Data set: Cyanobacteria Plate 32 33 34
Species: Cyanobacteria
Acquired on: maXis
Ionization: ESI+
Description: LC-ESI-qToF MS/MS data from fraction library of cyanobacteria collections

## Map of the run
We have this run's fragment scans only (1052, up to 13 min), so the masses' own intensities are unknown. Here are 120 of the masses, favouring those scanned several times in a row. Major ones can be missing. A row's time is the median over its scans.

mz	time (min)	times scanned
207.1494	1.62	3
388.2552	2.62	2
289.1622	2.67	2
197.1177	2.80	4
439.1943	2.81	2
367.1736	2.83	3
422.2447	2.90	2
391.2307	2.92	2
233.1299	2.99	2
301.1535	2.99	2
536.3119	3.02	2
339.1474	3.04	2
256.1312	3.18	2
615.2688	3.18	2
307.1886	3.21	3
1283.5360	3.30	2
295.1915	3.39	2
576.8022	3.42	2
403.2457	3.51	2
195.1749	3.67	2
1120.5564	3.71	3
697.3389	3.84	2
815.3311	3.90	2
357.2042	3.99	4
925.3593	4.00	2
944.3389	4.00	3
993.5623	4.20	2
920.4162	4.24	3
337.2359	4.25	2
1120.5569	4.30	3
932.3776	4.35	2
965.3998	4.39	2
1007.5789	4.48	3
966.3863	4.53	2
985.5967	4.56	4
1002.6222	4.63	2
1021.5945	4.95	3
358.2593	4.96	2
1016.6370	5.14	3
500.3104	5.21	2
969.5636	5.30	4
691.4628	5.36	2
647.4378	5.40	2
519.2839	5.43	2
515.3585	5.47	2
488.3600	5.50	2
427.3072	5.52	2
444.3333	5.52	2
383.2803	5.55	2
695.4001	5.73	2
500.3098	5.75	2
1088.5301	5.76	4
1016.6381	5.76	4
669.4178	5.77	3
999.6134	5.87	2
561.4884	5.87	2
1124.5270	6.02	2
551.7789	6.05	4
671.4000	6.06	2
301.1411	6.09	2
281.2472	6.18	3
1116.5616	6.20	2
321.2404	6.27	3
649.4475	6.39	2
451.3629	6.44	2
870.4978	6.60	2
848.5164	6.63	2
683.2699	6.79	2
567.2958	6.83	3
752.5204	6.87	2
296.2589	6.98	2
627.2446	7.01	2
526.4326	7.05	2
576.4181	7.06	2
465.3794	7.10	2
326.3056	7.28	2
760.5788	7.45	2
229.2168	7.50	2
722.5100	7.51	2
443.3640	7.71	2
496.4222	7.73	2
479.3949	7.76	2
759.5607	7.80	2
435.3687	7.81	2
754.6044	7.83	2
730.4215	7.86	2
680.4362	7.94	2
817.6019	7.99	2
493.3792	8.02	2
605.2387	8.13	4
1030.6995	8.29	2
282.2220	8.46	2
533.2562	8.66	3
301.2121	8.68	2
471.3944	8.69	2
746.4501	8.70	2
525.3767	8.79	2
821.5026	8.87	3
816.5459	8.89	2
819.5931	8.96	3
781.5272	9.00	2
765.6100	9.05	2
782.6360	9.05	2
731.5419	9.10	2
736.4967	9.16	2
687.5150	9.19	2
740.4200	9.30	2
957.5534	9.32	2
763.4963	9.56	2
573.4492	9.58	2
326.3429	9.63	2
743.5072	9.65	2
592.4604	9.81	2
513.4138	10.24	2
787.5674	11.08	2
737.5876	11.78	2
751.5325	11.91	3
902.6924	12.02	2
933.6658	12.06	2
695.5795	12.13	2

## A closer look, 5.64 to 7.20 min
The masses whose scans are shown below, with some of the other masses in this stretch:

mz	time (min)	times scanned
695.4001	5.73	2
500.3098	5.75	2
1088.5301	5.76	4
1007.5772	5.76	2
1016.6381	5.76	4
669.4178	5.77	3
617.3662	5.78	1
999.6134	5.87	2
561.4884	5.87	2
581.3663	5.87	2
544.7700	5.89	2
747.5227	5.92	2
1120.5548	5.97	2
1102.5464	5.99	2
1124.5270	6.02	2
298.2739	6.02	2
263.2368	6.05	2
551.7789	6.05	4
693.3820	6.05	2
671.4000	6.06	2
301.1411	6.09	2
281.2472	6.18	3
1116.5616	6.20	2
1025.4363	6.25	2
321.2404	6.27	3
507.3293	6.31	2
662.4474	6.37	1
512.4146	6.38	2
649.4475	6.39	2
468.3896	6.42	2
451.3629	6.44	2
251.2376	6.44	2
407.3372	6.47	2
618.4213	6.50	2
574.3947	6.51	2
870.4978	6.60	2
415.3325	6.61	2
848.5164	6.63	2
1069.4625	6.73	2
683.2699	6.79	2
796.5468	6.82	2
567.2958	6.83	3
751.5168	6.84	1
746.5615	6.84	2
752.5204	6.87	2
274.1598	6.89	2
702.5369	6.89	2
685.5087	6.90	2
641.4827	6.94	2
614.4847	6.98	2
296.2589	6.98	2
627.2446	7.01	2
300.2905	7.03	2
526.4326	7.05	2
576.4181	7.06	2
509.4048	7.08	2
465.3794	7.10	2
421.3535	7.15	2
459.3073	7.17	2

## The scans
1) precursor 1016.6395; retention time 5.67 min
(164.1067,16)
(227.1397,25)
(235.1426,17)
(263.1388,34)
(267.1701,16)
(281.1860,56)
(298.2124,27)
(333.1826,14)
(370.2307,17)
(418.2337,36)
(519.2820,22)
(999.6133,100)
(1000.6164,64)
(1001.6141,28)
[M+NH4]+ of C51H82N8O12; a weak lead is Lyngbyastatin 1, CCC(C)C1OC(=O)C(C)C(CC)NC(=O)C(C)N(C)C(=O)C(C)(C)C(=O)C(C)NC(=O)C(Cc2ccc(OC)cc2)N(C)C(=O)C(C(C)C)N(C)C(=O)CNC(=O)C(CC(C)C)N(C)C(=O)CNC1=O or something close to it. Estimated probability 0.52. Likely class: Peptidomimetics.
Peak assignments: 164.1067 C10H14NO+ | 227.1397 C11H19N2O3+ | 263.1388 C14H19N2O3+ | 267.1701 C14H23N2O3+ | 281.1860 C15H25N2O3+ | 298.2124 C15H28N3O3+ | 999.6133 C51H83N8O12+ | 1000.6164 C51H84N8O12+• | 1001.6141 C50H83N9O12+•
Ranked candidates for C51H82N8O12 [M+NH4]+: Lyngbyastatin 1, CCC(C)C1OC(=O)C(C)C(CC)NC(=O)C(C)N(C)C(=O)C(C)(C)C(=O)C(C)NC(=O)C(Cc2ccc(OC)cc2)N(C)C(=O)C(C(C)C)N(C)C(=O)CNC(=O)C(CC(C)C)N(C)C(=O)CNC1=O, p=11% | none of these, p=89%

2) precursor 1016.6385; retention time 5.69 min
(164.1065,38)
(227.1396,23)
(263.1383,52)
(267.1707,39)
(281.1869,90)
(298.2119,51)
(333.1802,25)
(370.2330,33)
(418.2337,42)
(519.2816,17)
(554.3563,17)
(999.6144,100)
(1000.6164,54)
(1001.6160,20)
[M+NH4]+ of C51H82N8O12; a weak lead is Lyngbyastatin 1, CCC(C)C1OC(=O)C(C)C(CC)NC(=O)C(C)N(C)C(=O)C(C)(C)C(=O)C(C)NC(=O)C(Cc2ccc(OC)cc2)N(C)C(=O)C(C(C)C)N(C)C(=O)CNC(=O)C(CC(C)C)N(C)C(=O)CNC1=O or something close to it. Estimated probability 0.52. Likely class: Peptidomimetics.
Peak assignments: 164.1065 C10H14NO+ | 227.1396 C11H19N2O3+ | 263.1383 C14H19N2O3+ | 267.1707 C14H23N2O3+ | 281.1869 C15H25N2O3+ | 298.2119 C15H28N3O3+ | 999.6144 C51H83N8O12+ | 1000.6164 C51H84N8O12+•
Ranked candidates for C51H82N8O12 [M+NH4]+: Lyngbyastatin 1, CCC(C)C1OC(=O)C(C)C(CC)NC(=O)C(C)N(C)C(=O)C(C)(C)C(=O)C(C)NC(=O)C(Cc2ccc(OC)cc2)N(C)C(=O)C(C(C)C)N(C)C(=O)CNC(=O)C(CC(C)C)N(C)C(=O)CNC1=O, p=11% | none of these, p=89%

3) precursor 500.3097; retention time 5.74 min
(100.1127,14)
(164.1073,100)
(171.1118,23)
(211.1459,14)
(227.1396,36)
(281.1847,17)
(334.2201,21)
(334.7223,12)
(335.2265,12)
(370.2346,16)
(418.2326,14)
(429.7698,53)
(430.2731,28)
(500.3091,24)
Fragments with one fitting formula: 164.1073 C10H14NO+, 100.1127 C6H14N+. No confident formula. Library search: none.

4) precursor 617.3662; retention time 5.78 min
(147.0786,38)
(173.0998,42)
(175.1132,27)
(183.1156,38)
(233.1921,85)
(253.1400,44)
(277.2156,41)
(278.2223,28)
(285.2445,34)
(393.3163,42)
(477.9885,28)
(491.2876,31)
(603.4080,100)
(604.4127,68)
No confident formula. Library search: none.

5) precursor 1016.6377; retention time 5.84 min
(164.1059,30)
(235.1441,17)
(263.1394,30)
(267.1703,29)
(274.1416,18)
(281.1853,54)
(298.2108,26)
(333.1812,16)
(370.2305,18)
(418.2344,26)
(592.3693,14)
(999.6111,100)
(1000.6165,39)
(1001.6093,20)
[M+NH4]+ of C51H82N8O12; a weak lead is Lyngbyastatin 1, CCC(C)C1OC(=O)C(C)C(CC)NC(=O)C(C)N(C)C(=O)C(C)(C)C(=O)C(C)NC(=O)C(Cc2ccc(OC)cc2)N(C)C(=O)C(C(C)C)N(C)C(=O)CNC(=O)C(CC(C)C)N(C)C(=O)CNC1=O or something close to it. Estimated probability 0.52. Likely class: Peptidomimetics.
Peak assignments: 164.1059 C10H14NO+ | 235.1441 C13H19N2O2+ | 263.1394 C14H19N2O3+ | 267.1703 C14H23N2O3+ | 281.1853 C15H25N2O3+ | 999.6111 C51H83N8O12+ | 1001.6093 C50H83N9O12+•
Ranked candidates for C51H82N8O12 [M+NH4]+: Lyngbyastatin 1, CCC(C)C1OC(=O)C(C)C(CC)NC(=O)C(C)N(C)C(=O)C(C)(C)C(=O)C(C)NC(=O)C(Cc2ccc(OC)cc2)N(C)C(=O)C(C(C)C)N(C)C(=O)CNC(=O)C(CC(C)C)N(C)C(=O)CNC1=O, p=11% | none of these, p=89%

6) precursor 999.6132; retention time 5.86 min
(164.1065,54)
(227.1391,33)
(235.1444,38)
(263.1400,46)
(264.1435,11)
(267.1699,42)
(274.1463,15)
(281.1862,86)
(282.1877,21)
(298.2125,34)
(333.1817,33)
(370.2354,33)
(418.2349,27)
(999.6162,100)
[M+H]+ of C51H82N8O12; a weak lead is Lyngbyastatin 1, CCC(C)C1OC(=O)C(C)C(CC)NC(=O)C(C)N(C)C(=O)C(C)(C)C(=O)C(C)NC(=O)C(Cc2ccc(OC)cc2)N(C)C(=O)C(C(C)C)N(C)C(=O)CNC(=O)C(CC(C)C)N(C)C(=O)CNC1=O or something close to it. Estimated probability 0.52. Likely class: Peptidomimetics.
Peak assignments: 164.1065 C10H14NO+ | 227.1391 C11H19N2O3+ | 235.1444 C13H19N2O2+ | 263.1400 C14H19N2O3+ | 267.1699 C14H23N2O3+ | 281.1862 C15H25N2O3+ | 298.2125 C15H28N3O3+ | 999.6162 C51H83N8O12+ precursor
Ranked candidates for C51H82N8O12 [M+H]+: Lyngbyastatin 1, CCC(C)C1OC(=O)C(C)C(CC)NC(=O)C(C)N(C)C(=O)C(C)(C)C(=O)C(C)NC(=O)C(Cc2ccc(OC)cc2)N(C)C(=O)C(C(C)C)N(C)C(=O)CNC(=O)C(CC(C)C)N(C)C(=O)CNC1=O, p=10% | none of these, p=90%

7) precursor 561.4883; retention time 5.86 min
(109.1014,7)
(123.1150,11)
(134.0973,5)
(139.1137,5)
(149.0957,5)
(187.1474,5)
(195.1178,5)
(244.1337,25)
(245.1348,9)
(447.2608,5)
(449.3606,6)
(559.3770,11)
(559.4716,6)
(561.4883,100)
Tentative composition C36H65O4+. A better scan would help confirm this.

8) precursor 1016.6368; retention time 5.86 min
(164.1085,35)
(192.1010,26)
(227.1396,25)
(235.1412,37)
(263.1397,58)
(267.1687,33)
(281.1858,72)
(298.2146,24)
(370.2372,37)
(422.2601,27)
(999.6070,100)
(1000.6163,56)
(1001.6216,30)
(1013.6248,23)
[M+NH4]+ of C51H82N8O12; a weak lead is Lyngbyastatin 1, CCC(C)C1OC(=O)C(C)C(CC)NC(=O)C(C)N(C)C(=O)C(C)(C)C(=O)C(C)NC(=O)C(Cc2ccc(OC)cc2)N(C)C(=O)C(C(C)C)N(C)C(=O)CNC(=O)C(CC(C)C)N(C)C(=O)CNC1=O or something close to it. Estimated probability 0.52. Likely class: Peptidomimetics.
Peak assignments: 192.1010 C11H14NO2+ | 227.1396 C11H19N2O3+ | 263.1397 C14H19N2O3+ | 281.1858 C15H25N2O3+ | 370.2372 C23H32NO3+ | 999.6070 C51H83N8O12+ | 1000.6163 C51H84N8O12+•
Ranked candidates for C51H82N8O12 [M+NH4]+: Lyngbyastatin 1, CCC(C)C1OC(=O)C(C)C(CC)NC(=O)C(C)N(C)C(=O)C(C)(C)C(=O)C(C)NC(=O)C(Cc2ccc(OC)cc2)N(C)C(=O)C(C(C)C)N(C)C(=O)CNC(=O)C(CC(C)C)N(C)C(=O)CNC1=O, p=11% | none of these, p=89%

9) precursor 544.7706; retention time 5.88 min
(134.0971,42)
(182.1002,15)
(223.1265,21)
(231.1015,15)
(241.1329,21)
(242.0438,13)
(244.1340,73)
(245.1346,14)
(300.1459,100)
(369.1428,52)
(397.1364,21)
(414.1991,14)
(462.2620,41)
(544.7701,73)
Fragments with one fitting formula: 134.0971 C9H12N+. No confident formula. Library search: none.

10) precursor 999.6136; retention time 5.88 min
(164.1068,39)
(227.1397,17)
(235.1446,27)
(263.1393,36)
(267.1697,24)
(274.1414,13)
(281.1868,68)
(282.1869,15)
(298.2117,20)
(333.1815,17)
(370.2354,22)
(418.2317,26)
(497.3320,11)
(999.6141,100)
[M+H]+ of C51H82N8O12; a weak lead is Lyngbyastatin 1, CCC(C)C1OC(=O)C(C)C(CC)NC(=O)C(C)N(C)C(=O)C(C)(C)C(=O)C(C)NC(=O)C(Cc2ccc(OC)cc2)N(C)C(=O)C(C(C)C)N(C)C(=O)CNC(=O)C(CC(C)C)N(C)C(=O)CNC1=O or something close to it. Estimated probability 0.52. Likely class: Peptidomimetics.
Peak assignments: 164.1068 C10H14NO+ | 227.1397 C11H19N2O3+ | 235.1446 C13H19N2O2+ | 263.1393 C14H19N2O3+ | 267.1697 C14H23N2O3+ | 274.1414 C12H16N7O+ | 281.1868 C15H25N2O3+ | 298.2117 C15H28N3O3+ | 999.6141 C51H83N8O12+ precursor
Ranked candidates for C51H82N8O12 [M+H]+: Lyngbyastatin 1, CCC(C)C1OC(=O)C(C)C(CC)NC(=O)C(C)N(C)C(=O)C(C)(C)C(=O)C(C)NC(=O)C(Cc2ccc(OC)cc2)N(C)C(=O)C(C(C)C)N(C)C(=O)CNC(=O)C(CC(C)C)N(C)C(=O)CNC1=O, p=10% | none of these, p=90%

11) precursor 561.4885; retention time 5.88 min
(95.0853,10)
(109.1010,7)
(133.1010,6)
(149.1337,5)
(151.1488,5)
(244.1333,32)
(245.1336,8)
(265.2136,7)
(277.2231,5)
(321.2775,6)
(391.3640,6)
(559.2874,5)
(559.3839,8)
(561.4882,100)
Tentative composition C36H65O4+. A better scan would help confirm this.

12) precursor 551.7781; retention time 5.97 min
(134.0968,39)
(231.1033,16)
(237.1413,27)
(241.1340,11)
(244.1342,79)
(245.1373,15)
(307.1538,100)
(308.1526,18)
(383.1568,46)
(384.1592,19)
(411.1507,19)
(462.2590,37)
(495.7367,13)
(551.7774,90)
Fragments with one fitting formula: 134.0968 C9H12N+. No confident formula. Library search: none.

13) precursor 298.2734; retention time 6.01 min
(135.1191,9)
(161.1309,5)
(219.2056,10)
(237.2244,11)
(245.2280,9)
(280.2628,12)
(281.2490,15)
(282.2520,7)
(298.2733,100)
The ion is C18H36NO2+. A better scan would help confirm this.

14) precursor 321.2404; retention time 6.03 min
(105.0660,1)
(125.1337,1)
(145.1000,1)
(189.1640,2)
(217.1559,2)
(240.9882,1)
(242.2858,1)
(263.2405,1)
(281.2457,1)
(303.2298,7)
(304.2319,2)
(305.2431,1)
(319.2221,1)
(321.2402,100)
C18H34NaO3+; most likely C18H34O3 as [M+Na]+. No structure assigned.

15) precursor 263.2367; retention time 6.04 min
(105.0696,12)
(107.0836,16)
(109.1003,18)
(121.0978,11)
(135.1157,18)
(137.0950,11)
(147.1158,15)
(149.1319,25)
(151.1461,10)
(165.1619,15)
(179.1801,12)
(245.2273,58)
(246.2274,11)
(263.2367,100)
The ion is C18H31O+. Estimated probability 1.00. Likely class: Fatty Acyls.
Peak assignments: 105.0696 C8H9+ | 109.1003 C8H13+ | 135.1157 C10H15+ | 137.0950 C9H13O+ | 147.1158 C11H15+ | 149.1319 C11H17+ | 179.1801 C13H23+ | 245.2273 C18H29+ | 263.2367 C18H31O+ precursor

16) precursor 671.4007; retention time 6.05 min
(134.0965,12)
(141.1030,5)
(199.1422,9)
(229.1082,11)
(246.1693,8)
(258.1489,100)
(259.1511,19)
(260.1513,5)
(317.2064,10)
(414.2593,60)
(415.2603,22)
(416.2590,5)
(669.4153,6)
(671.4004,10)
Fragments with one fitting formula: 141.1030 C7H13N2O+, 134.0965 C9H12N+. No confident formula. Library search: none.

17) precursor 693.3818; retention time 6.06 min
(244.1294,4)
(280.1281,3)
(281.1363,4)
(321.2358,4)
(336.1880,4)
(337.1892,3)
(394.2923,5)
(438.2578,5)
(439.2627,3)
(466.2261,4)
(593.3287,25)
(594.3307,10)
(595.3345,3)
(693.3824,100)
Tentative composition C35H58NaO12+. Estimated probability 0.58.
Peak assignments: 336.1880 C26H24+• | 693.3824 C35H58NaO12+ precursor

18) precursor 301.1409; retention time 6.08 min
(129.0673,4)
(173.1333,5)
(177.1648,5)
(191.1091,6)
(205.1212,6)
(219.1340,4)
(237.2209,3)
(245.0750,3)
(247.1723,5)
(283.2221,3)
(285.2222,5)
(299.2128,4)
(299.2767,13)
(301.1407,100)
Tentative composition C16H22NaO4+.

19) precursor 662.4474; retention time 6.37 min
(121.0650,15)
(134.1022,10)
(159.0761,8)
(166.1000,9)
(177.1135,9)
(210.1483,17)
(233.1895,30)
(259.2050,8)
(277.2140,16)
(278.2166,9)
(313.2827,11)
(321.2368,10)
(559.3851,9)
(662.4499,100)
Fragments with one fitting formula: 159.0761 C6H11N2O3+, 121.0650 C8H9O+. No confident formula. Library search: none.

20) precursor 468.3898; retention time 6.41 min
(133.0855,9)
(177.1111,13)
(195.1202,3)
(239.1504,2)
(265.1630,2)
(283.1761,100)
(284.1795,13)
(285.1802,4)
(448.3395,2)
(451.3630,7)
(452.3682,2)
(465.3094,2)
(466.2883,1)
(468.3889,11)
C24H54NO7+; most likely C24H50O7 as [M+NH4]+. No structure assigned. Estimated probability 0.95. Likely class: Organooxygen compounds.
Peak assignments: 283.1761 C12H27O7+ | 451.3630 C24H51O7+ | 468.3889 C24H54NO7+ precursor
Ranked candidates for C24H50O7 [M+NH4]+: Hexaethylene glycol monododecyl ether, CCCCCCCCCCCCOCCOCCOCCOCCOCCOCCO, p=45% | CCCCCCCCCCC(C)OCCOCCOCCOCCOCCOCCO (in silico), p=4% | CCCCCCCC(CCCC)OCCOCCOCCOCCOCCOCCO, p=3% | none of these, p=48%

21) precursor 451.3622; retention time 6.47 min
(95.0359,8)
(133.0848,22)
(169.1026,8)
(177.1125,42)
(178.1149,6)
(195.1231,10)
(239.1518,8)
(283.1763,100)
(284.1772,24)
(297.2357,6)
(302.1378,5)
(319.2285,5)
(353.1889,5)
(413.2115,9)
Elutes with scan 20, and together they fit one molecule, C24H50O7, as [M+NH4]+ there and [M+H]+ here. That would make the ion C24H51O7+.
Peak assignments: 195.1231 C8H19O5+ | 283.1763 C12H27O7+

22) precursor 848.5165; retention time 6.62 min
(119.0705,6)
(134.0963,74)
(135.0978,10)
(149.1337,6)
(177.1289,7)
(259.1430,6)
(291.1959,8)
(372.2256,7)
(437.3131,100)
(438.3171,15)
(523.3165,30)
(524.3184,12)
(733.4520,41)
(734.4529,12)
Fragments with one fitting formula: 134.0963 C9H12N+, 119.0705 C5H11O3+. No confident formula. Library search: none.

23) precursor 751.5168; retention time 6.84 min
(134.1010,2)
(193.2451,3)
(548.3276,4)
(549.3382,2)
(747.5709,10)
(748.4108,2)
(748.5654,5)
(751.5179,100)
Tentative composition C37H76NaO13+. Another ion of the same compound would help confirm this.

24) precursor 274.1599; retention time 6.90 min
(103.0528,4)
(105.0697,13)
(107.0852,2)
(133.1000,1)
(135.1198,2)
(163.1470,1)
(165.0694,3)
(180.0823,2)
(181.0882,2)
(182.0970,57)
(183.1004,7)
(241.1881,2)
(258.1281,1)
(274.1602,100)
C20H20N+; most likely C20H19N as [M+H]+. No structure assigned. Estimated probability 0.97. Likely class: Benzene and substituted derivatives.
Peak assignments: 105.0697 C8H9+ | 165.0694 C13H9+ | 182.0970 C13H12N+ | 274.1602 C20H20N+ precursor

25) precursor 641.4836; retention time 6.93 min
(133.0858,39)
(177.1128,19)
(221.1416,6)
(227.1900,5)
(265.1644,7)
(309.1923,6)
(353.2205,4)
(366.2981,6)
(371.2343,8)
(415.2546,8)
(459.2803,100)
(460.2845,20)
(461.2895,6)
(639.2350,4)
C33H69O11+; most likely C33H68O11 as [M+H]+. No structure assigned. Estimated probability 0.93. Likely class: Organooxygen compounds.
Peak assignments: 133.0858 C6H13O3+ | 177.1128 C8H17O4+ | 265.1644 C12H25O6+ | 309.1923 C14H29O7+ | 415.2546 C18H39O10+ | 459.2803 C20H43O11+
Ranked candidates for C33H68O11 [M+H]+: CCCCCCCCCCCC(C)OCCOCCOCCOCCOCCOCCOCCOCCOCCOCCO, p=24% | C13-Alcohol-10-ethoxylate, CCCCCCCCCCCCCOCCOCCOCCOCCOCCOCCOCCOCCOCCOCCO, p=4% | none of these, p=72%

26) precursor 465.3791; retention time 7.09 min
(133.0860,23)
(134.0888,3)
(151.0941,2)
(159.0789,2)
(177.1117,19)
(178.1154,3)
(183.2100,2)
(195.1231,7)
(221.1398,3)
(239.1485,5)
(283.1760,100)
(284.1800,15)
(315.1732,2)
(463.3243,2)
C25H53O7+; most likely C25H52O7 as [M+H]+. No structure assigned. Estimated probability 0.98. Likely class: Organooxygen compounds.
Peak assignments: 195.1231 C8H19O5+ | 239.1485 C10H23O6+ | 283.1760 C12H27O7+
Ranked candidates for C25H52O7 [M+H]+: CCCCCCCCCCCCCOCCOCCOCCOCCOCCOCCO, p=8% | CCCCCCCCC(CCCC)OCCOCCOCCOCCOCCOCCO, p=4% | CCCCCCCC(CCCCC)OCCOCCOCCOCCOCCOCCO, p=4% | CCCCCCCCCCCC(C)OCCOCCOCCOCCOCCOCCO (in silico), p=3% | none of these, p=81%

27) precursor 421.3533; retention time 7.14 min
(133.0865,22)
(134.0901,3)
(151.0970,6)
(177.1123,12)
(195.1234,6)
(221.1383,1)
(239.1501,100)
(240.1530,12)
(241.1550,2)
C23H49O6+; most likely C23H48O6 as [M+H]+. No structure assigned. Estimated probability 0.93. Likely class: Organooxygen compounds.
Peak assignments: 151.0970 C6H15O4+ | 195.1234 C8H19O5+ | 239.1501 C10H23O6+
Ranked candidates for C23H48O6 [M+H]+: 2-[2-[2-[2-(2-tridecoxyethoxy)ethoxy]ethoxy]ethoxy]ethanol, CCCCCCCCCCCCCOCCOCCOCCOCCOCCO, p=46% | CC(C)CC(C)CC(C)CC(C)COCCOCCOCCOCCOCCO, p=4% | CC(C)CC(C)CCCC(C)CCOCCOCCOCCOCCOCCO, p=3% | none of these, p=47%

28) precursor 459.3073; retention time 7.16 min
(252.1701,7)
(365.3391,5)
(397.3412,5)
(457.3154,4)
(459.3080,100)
Elutes with scan 27, and together they fit one molecule, C23H48O6, as [M+H]+ there and [M+K]+ here. So this ion is probably C23H48KO6+.

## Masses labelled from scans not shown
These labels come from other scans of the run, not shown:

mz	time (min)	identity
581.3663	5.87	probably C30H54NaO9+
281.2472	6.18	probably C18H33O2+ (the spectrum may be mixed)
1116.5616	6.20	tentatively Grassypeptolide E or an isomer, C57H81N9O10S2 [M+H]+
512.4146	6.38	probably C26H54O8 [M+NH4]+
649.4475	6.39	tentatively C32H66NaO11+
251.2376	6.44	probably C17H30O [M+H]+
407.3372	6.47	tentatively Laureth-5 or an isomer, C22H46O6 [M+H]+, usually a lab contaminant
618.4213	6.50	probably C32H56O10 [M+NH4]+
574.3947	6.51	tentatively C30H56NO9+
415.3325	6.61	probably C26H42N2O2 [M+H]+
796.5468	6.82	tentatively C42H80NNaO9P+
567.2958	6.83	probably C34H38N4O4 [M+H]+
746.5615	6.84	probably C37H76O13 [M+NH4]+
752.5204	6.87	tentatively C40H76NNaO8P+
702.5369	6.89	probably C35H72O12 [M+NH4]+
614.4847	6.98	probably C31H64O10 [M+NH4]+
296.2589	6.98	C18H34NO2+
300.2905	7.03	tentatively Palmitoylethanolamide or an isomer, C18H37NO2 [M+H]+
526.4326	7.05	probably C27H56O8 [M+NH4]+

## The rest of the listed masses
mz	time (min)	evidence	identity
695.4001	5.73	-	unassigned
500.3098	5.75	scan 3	unassigned
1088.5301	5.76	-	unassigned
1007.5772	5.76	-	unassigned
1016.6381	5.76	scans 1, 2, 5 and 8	tentatively Lyngbyastatin 1 or an isomer, C51H82N8O12 [M+NH4]+
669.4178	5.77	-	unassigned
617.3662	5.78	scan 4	unassigned
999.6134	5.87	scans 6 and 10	tentatively Lyngbyastatin 1 or an isomer, C51H82N8O12 [M+H]+
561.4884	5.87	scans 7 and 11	tentatively C36H65O4+
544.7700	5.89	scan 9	unassigned
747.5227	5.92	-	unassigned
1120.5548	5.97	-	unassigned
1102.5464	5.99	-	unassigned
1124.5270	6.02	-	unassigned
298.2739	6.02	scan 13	probably C18H36NO2+
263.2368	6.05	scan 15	C18H31O+
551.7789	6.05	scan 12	unassigned
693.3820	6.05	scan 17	tentatively C35H58NaO12+
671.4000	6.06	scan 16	unassigned
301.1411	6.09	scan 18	tentatively C16H22NaO4+
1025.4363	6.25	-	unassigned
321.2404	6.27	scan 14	probably C18H34O3 [M+Na]+
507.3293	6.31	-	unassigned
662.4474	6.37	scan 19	unassigned
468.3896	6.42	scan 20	probably C24H50O7 [M+NH4]+
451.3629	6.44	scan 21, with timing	probably [M+H]+ of the molecule that gives 468.3896 (C24H50O7)
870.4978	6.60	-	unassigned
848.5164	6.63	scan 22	unassigned
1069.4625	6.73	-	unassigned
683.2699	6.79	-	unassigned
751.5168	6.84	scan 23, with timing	probably [M+Na]+ of the molecule that gives 746.5615 (C37H76O13)
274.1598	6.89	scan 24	probably C20H19N [M+H]+
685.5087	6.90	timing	probably [M+H]+ of the molecule that gives 702.5369 (C35H72O12)
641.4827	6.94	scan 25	probably C33H68O11 [M+H]+
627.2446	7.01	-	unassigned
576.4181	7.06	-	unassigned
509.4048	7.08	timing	probably [M+H]+ of the molecule that gives 526.4326 (C27H56O8)
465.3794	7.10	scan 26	probably C25H52O7 [M+H]+
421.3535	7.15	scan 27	probably C23H48O6 [M+H]+
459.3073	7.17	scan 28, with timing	probably [M+K]+ of the molecule that gives 421.3535 (C23H48O6)

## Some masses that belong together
- At 6.42 min, 2 masses probably come from one molecule, C24H50O7: 468.3896 [M+NH4]+ and 451.3629 [M+H]+.
- At 6.84 min, 2 masses probably come from one molecule, C37H76O13: 746.5615 [M+NH4]+ and 751.5168 [M+Na]+.
- At 6.89 min, 2 masses probably come from one molecule, C35H72O12: 702.5369 [M+NH4]+ and 685.5087 [M+H]+.
- At 7.05 min, 2 masses probably come from one molecule, C27H56O8: 526.4326 [M+NH4]+ and 509.4048 [M+H]+.
- At 7.15 min, 2 masses probably come from one molecule, C23H48O6: 421.3535 [M+H]+ and 459.3073 [M+K]+.